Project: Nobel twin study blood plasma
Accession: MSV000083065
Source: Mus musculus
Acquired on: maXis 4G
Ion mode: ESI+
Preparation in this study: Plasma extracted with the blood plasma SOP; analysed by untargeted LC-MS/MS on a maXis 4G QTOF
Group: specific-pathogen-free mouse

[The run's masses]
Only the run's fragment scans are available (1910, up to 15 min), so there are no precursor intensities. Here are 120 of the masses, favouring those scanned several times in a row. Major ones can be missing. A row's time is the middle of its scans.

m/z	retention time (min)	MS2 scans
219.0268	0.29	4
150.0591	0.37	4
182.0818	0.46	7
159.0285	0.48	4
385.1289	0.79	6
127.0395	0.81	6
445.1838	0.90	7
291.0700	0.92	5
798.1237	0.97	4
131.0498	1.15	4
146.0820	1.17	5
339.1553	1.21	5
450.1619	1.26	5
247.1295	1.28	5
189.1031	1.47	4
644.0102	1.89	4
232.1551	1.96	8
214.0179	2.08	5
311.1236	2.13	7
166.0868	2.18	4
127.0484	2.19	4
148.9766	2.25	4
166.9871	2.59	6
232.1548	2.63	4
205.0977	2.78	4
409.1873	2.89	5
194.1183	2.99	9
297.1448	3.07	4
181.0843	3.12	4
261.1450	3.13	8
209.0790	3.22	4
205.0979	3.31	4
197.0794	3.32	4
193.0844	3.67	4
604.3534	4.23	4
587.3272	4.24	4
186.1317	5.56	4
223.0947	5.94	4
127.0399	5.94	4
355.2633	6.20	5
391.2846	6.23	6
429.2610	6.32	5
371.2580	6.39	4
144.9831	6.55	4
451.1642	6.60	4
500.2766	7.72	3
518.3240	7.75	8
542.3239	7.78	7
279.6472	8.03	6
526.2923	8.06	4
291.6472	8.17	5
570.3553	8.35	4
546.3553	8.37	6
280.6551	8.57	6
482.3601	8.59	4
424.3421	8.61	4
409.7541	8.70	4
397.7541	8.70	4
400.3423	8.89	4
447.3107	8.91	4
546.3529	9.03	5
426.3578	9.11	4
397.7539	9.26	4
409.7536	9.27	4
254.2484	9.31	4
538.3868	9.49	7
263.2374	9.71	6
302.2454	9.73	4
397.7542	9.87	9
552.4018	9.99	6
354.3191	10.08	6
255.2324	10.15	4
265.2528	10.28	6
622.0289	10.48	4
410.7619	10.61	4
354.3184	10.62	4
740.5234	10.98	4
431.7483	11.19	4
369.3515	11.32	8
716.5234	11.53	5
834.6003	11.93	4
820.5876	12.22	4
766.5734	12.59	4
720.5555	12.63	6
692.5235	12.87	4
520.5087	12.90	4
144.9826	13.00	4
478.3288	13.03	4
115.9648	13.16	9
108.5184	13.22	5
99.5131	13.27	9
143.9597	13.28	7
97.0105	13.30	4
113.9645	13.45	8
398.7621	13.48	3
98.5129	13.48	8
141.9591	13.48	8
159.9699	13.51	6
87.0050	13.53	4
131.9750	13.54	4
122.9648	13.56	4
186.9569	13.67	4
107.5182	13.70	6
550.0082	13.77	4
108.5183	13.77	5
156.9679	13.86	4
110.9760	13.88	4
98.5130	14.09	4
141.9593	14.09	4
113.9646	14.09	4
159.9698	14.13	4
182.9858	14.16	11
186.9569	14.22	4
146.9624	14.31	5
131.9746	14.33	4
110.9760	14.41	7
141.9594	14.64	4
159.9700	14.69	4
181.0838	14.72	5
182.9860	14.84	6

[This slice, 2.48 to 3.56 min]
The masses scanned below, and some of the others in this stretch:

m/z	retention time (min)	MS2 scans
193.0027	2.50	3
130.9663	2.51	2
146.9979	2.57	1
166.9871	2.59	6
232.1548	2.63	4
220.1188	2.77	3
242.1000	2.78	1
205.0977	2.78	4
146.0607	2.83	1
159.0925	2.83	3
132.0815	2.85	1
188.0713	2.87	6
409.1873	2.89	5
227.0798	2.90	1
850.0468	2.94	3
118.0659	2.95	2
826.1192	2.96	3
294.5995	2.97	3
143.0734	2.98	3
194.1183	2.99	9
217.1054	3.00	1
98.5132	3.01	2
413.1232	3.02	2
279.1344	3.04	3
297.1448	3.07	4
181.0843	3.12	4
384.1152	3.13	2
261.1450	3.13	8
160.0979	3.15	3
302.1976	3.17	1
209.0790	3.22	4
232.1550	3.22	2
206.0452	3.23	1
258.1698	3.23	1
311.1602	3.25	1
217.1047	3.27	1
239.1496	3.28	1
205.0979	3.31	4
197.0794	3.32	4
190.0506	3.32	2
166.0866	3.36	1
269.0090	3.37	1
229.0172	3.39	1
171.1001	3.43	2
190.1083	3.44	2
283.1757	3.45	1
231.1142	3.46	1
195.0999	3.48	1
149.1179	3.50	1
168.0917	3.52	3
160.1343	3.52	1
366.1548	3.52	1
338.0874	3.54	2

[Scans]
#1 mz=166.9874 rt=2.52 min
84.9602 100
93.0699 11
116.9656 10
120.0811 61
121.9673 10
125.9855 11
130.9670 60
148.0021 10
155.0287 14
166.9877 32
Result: Likely inorganic or metal-containing ion. (p = 0.80)

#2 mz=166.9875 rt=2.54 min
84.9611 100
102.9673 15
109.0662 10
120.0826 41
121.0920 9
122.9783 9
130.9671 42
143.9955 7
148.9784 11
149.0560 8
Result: Likely inorganic or metal-containing ion. (p = 0.80)

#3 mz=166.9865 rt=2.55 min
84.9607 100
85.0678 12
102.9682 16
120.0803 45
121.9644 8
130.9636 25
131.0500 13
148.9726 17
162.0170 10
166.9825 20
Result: Likely inorganic or metal-containing ion. (p = 0.80)

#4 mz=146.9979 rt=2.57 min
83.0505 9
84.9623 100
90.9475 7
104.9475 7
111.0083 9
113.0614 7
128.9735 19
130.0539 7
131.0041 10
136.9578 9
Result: Likely inorganic or metal-containing ion. (p = 0.65)

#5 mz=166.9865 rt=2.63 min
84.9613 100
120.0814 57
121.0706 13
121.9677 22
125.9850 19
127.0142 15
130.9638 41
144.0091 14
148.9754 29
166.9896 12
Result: Likely inorganic or metal-containing ion. (p = 0.80)

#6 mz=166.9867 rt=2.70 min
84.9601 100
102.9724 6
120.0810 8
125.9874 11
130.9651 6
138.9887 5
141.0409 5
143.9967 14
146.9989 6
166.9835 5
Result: Likely inorganic or metal-containing ion. (p = 0.80)

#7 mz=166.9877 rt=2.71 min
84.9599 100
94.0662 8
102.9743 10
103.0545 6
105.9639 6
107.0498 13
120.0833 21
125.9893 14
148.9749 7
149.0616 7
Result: Likely inorganic or metal-containing ion. (p = 0.80)

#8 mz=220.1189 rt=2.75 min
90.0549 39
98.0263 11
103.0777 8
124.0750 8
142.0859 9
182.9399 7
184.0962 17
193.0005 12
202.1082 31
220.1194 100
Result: The ion is C9H18NO5+. A better scan would help confirm this.

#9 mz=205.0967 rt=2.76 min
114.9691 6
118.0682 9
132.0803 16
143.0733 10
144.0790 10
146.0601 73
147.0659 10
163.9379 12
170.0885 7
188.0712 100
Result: Ion C11H13N2O2+, likely [M+H]+ of C11H12N2O2; structure open. A better scan would help confirm this. (p = 0.79).
Fragment ions:
  188.0712 C11H10NO2+ loss of NH3
  146.0601 C9H8NO+ loss of C2H5NO
Chance of each structure for C11H12N2O2 [M+H]+:
  Tryptophan, NC(Cc1c[nH]c2ccccc12)C(=O)O 21%
  2-(1H-indol-3-ylmethylamino)acetic acid, O=C(O)CNCc1c[nH]c2ccccc12 3%
  none of these 76%

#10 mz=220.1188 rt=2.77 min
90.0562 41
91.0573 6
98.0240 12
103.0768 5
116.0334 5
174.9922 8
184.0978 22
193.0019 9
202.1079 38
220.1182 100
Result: [M+H]+ of C9H17NO5, probably pantothenic acid, CC(C)(CO)C(O)C(=O)NCCC(=O)O. (p = 0.85). Likely class: Organooxygen compounds. A better scan would help confirm this.
Fragment ions:
  220.1182 C9H18NO5+ (precursor)
  202.1079 C9H16NO4+ loss of H2O
  184.0978 C9H14NO3+ loss of 2 H2O
  103.0768 C5H11O2+
  98.0240 C4H4NO2+
  90.0562 C3H8NO2+
Chance of each structure for C9H17NO5 [M+H]+:
  pantothenic acid, CC(C)(CO)C(O)C(=O)NCCC(=O)O 85%
  none of these 15%

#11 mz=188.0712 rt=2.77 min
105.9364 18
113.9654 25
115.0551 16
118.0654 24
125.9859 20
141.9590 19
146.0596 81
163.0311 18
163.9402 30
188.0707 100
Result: The ion is C11H10NO2+. A better scan would help confirm this. Much of the strong signal is not assigned to this ion.

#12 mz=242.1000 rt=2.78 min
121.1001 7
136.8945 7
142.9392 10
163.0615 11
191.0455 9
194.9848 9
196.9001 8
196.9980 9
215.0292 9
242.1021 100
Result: Appears at about the same time as scan 10, and the two masses fit one molecule, C9H17NO5, as [M+H]+ there and [M+Na]+ here. So this ion is probably C9H17NNaO5+.

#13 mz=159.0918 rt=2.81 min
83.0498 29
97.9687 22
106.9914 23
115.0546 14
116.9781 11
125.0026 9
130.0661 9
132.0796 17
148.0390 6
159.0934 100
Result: Ion C10H11N2+, likely [M+H]+ of C10H10N2; structure open.

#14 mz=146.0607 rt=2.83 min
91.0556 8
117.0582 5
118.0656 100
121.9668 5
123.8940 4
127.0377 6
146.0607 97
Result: Best ion formula, uncertain: C9H8NO+. A better scan would help confirm this. (p = 0.73).
Fragment ions:
  146.0607 C9H8NO+ (precursor)
  118.0656 C8H8N+ loss of CO

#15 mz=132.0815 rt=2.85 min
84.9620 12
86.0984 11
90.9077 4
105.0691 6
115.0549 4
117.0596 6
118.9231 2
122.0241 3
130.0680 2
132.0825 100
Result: Neutral losses: NH3 to 115.0549. Small ions: 115.0549 C9H7+.

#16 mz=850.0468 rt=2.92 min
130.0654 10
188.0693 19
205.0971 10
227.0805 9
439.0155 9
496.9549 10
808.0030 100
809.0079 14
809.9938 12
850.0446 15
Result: Neutral losses: C3H6 to 808.0030. Small ions: 130.0654 C9H8N+.

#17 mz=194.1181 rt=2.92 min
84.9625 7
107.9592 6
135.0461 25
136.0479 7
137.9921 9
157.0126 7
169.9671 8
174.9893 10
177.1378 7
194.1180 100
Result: The ion is C11H16NO2+. A better scan would help confirm this.

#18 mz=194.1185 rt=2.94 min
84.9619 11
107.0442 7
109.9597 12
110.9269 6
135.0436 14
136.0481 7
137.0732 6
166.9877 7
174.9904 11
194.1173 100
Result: Best ion formula, uncertain: C11H16NO2+. A better scan would help confirm this.

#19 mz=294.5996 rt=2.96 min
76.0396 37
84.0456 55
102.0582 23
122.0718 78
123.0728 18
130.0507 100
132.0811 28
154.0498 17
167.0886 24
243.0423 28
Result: Small ions: 76.0396 C2H6NO2+.

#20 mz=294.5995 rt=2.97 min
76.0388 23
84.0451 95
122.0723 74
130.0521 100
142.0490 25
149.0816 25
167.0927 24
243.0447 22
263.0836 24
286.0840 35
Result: Small ions: 84.0451 C4H6NO+.

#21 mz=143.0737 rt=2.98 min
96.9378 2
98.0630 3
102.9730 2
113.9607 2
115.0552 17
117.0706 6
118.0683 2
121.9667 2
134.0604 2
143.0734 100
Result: Small ions: 115.0552 C9H7+.

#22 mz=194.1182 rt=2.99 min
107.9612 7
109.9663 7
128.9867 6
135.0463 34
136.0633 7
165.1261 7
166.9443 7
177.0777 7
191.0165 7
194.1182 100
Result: Best ion formula, uncertain: C11H16NO2+. A better scan would help confirm this.

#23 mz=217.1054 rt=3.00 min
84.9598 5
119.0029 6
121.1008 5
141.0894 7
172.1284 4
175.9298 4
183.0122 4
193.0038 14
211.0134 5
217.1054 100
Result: No confident match or formula.

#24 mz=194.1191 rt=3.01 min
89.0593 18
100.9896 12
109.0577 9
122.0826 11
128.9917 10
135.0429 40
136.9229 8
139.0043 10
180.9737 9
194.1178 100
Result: Likely inorganic or metal-containing ion. A better scan would help confirm this. (p = 0.77)

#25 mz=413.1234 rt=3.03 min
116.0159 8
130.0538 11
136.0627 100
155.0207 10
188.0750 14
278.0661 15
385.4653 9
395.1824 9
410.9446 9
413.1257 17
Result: Unassigned.

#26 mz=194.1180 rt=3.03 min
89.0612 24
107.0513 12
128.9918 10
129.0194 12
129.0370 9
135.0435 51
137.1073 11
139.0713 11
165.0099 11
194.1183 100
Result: Best ion formula, uncertain: C11H16NO2+. A better scan would help confirm this.

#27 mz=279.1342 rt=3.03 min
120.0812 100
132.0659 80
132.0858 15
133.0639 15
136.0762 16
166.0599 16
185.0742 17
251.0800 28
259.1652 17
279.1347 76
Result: Best ion formula, uncertain: C14H19N2O4+. (p = 0.66). Likely class: Carboxylic acids and derivatives.
Fragment ions:
  279.1347 C14H19N2O4+ (precursor)
  136.0762 C8H10NO+
  132.0659 C5H10NO3+
  120.0812 C8H10N+
Chance of each structure for C14H18N2O4 [M+H]+:
  NC(Cc1ccccc1)C(=O)N1CC(O)CC1C(=O)O 40%
  COCC(=O)N(c1c(C)cccc1C)N1CCOC1=O 10%
  none of these 50%

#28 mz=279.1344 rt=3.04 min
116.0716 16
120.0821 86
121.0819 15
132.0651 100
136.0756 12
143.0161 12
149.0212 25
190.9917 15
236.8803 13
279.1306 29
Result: Best ion formula, uncertain: C14H19N2O4+. (p = 0.61). Likely class: Carboxylic acids and derivatives.
Fragment ions:
  136.0756 C8H10NO+
  132.0651 C5H10NO3+
  120.0821 C8H10N+
  116.0716 C5H10NO2+
Chance of each structure for C14H18N2O4 [M+H]+:
  NC(Cc1ccccc1)C(=O)N1CC(O)CC1C(=O)O 44%
  none of these 56%

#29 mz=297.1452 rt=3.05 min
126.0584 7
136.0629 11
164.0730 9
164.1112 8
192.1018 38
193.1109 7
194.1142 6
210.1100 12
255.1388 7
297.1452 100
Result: Best ion formula, uncertain: C14H21N2O5+. The call may need more than this one scan.

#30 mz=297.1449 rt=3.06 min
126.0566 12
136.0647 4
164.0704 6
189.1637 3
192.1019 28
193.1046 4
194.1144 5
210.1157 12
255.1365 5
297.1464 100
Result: Best ion formula, uncertain: C14H21N2O5+. The call may need more than this one scan.

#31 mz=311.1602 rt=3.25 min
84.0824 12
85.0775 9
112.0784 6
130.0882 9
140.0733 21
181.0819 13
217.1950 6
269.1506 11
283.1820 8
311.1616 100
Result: Best ion formula, uncertain: C15H23N2O5+. The call may need more than this one scan.

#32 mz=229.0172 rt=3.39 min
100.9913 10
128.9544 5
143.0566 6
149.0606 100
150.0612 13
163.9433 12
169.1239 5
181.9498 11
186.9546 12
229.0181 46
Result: Formula candidates: C9H9O5S+ 0.17. Neutral losses: SO3 to 149.0606.

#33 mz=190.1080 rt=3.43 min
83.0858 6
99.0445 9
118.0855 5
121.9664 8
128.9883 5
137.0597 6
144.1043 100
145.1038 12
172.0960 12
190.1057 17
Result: Best ion formula, uncertain: C8H16NO4+. The call may need more than this one scan.

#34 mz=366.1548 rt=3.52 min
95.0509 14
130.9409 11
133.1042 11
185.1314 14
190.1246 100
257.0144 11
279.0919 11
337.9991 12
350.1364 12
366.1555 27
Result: Neutral losses: C6H8O6 to 190.1246.

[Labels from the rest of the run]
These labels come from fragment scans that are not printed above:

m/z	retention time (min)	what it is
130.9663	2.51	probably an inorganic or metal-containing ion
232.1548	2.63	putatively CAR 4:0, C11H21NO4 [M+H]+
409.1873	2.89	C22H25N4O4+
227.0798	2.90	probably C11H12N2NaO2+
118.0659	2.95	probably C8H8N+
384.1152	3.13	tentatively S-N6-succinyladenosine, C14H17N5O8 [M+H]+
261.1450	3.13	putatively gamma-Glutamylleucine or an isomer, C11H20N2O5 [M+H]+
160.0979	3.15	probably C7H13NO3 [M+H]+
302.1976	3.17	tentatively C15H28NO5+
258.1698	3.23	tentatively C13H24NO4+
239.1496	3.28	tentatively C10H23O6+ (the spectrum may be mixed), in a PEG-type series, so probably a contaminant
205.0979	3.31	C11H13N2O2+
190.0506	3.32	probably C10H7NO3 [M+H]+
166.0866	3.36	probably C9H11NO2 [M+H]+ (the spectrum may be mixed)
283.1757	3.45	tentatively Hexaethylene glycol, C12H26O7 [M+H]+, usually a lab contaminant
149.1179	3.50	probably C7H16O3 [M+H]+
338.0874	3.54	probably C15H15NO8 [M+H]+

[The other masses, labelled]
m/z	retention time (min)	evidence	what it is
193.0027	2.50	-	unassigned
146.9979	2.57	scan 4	probably an inorganic or metal-containing ion
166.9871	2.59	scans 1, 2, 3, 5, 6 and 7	probably an inorganic or metal-containing ion
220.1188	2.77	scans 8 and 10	likely pantothenic acid, C9H17NO5 [M+H]+
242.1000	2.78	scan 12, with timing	probably [M+Na]+ of the molecule that gives 220.1188 (likely pantothenic acid)
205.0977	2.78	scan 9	probably C11H12N2O2 [M+H]+
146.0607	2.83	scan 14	tentatively C9H8NO+
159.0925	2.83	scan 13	probably C10H10N2 [M+H]+
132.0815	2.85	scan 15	unassigned
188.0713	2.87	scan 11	probably C11H10NO2+ (the spectrum may be mixed)
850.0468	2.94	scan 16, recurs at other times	unassigned (perhaps background, or a peak's tail)
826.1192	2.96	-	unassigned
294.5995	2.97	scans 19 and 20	unassigned
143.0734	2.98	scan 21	unassigned
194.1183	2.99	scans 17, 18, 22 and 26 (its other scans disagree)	probably C11H16NO2+
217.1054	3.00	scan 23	unassigned
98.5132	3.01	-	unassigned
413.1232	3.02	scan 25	unassigned
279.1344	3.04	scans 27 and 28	tentatively C14H19N2O4+
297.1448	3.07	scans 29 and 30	tentatively C14H21N2O5+
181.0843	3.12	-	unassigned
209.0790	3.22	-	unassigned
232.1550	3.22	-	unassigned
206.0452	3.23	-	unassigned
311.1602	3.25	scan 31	tentatively C15H23N2O5+
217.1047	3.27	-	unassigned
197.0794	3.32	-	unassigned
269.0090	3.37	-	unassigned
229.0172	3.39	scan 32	unassigned
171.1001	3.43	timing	probably [M+Na]+ of the molecule that gives 149.1179 (C7H16O3)
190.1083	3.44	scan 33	tentatively C8H16NO4+
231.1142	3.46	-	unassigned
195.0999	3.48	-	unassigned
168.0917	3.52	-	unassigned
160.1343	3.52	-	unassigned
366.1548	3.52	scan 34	unassigned

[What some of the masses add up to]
- At 2.77 min, 2 masses probably come from one molecule, likely pantothenic acid (C9H17NO5): 220.1188 [M+H]+ and 242.1000 [M+Na]+.
- At 3.50 min, 2 masses probably come from one molecule, C7H16O3: 149.1179 [M+H]+ and 171.1001 [M+Na]+.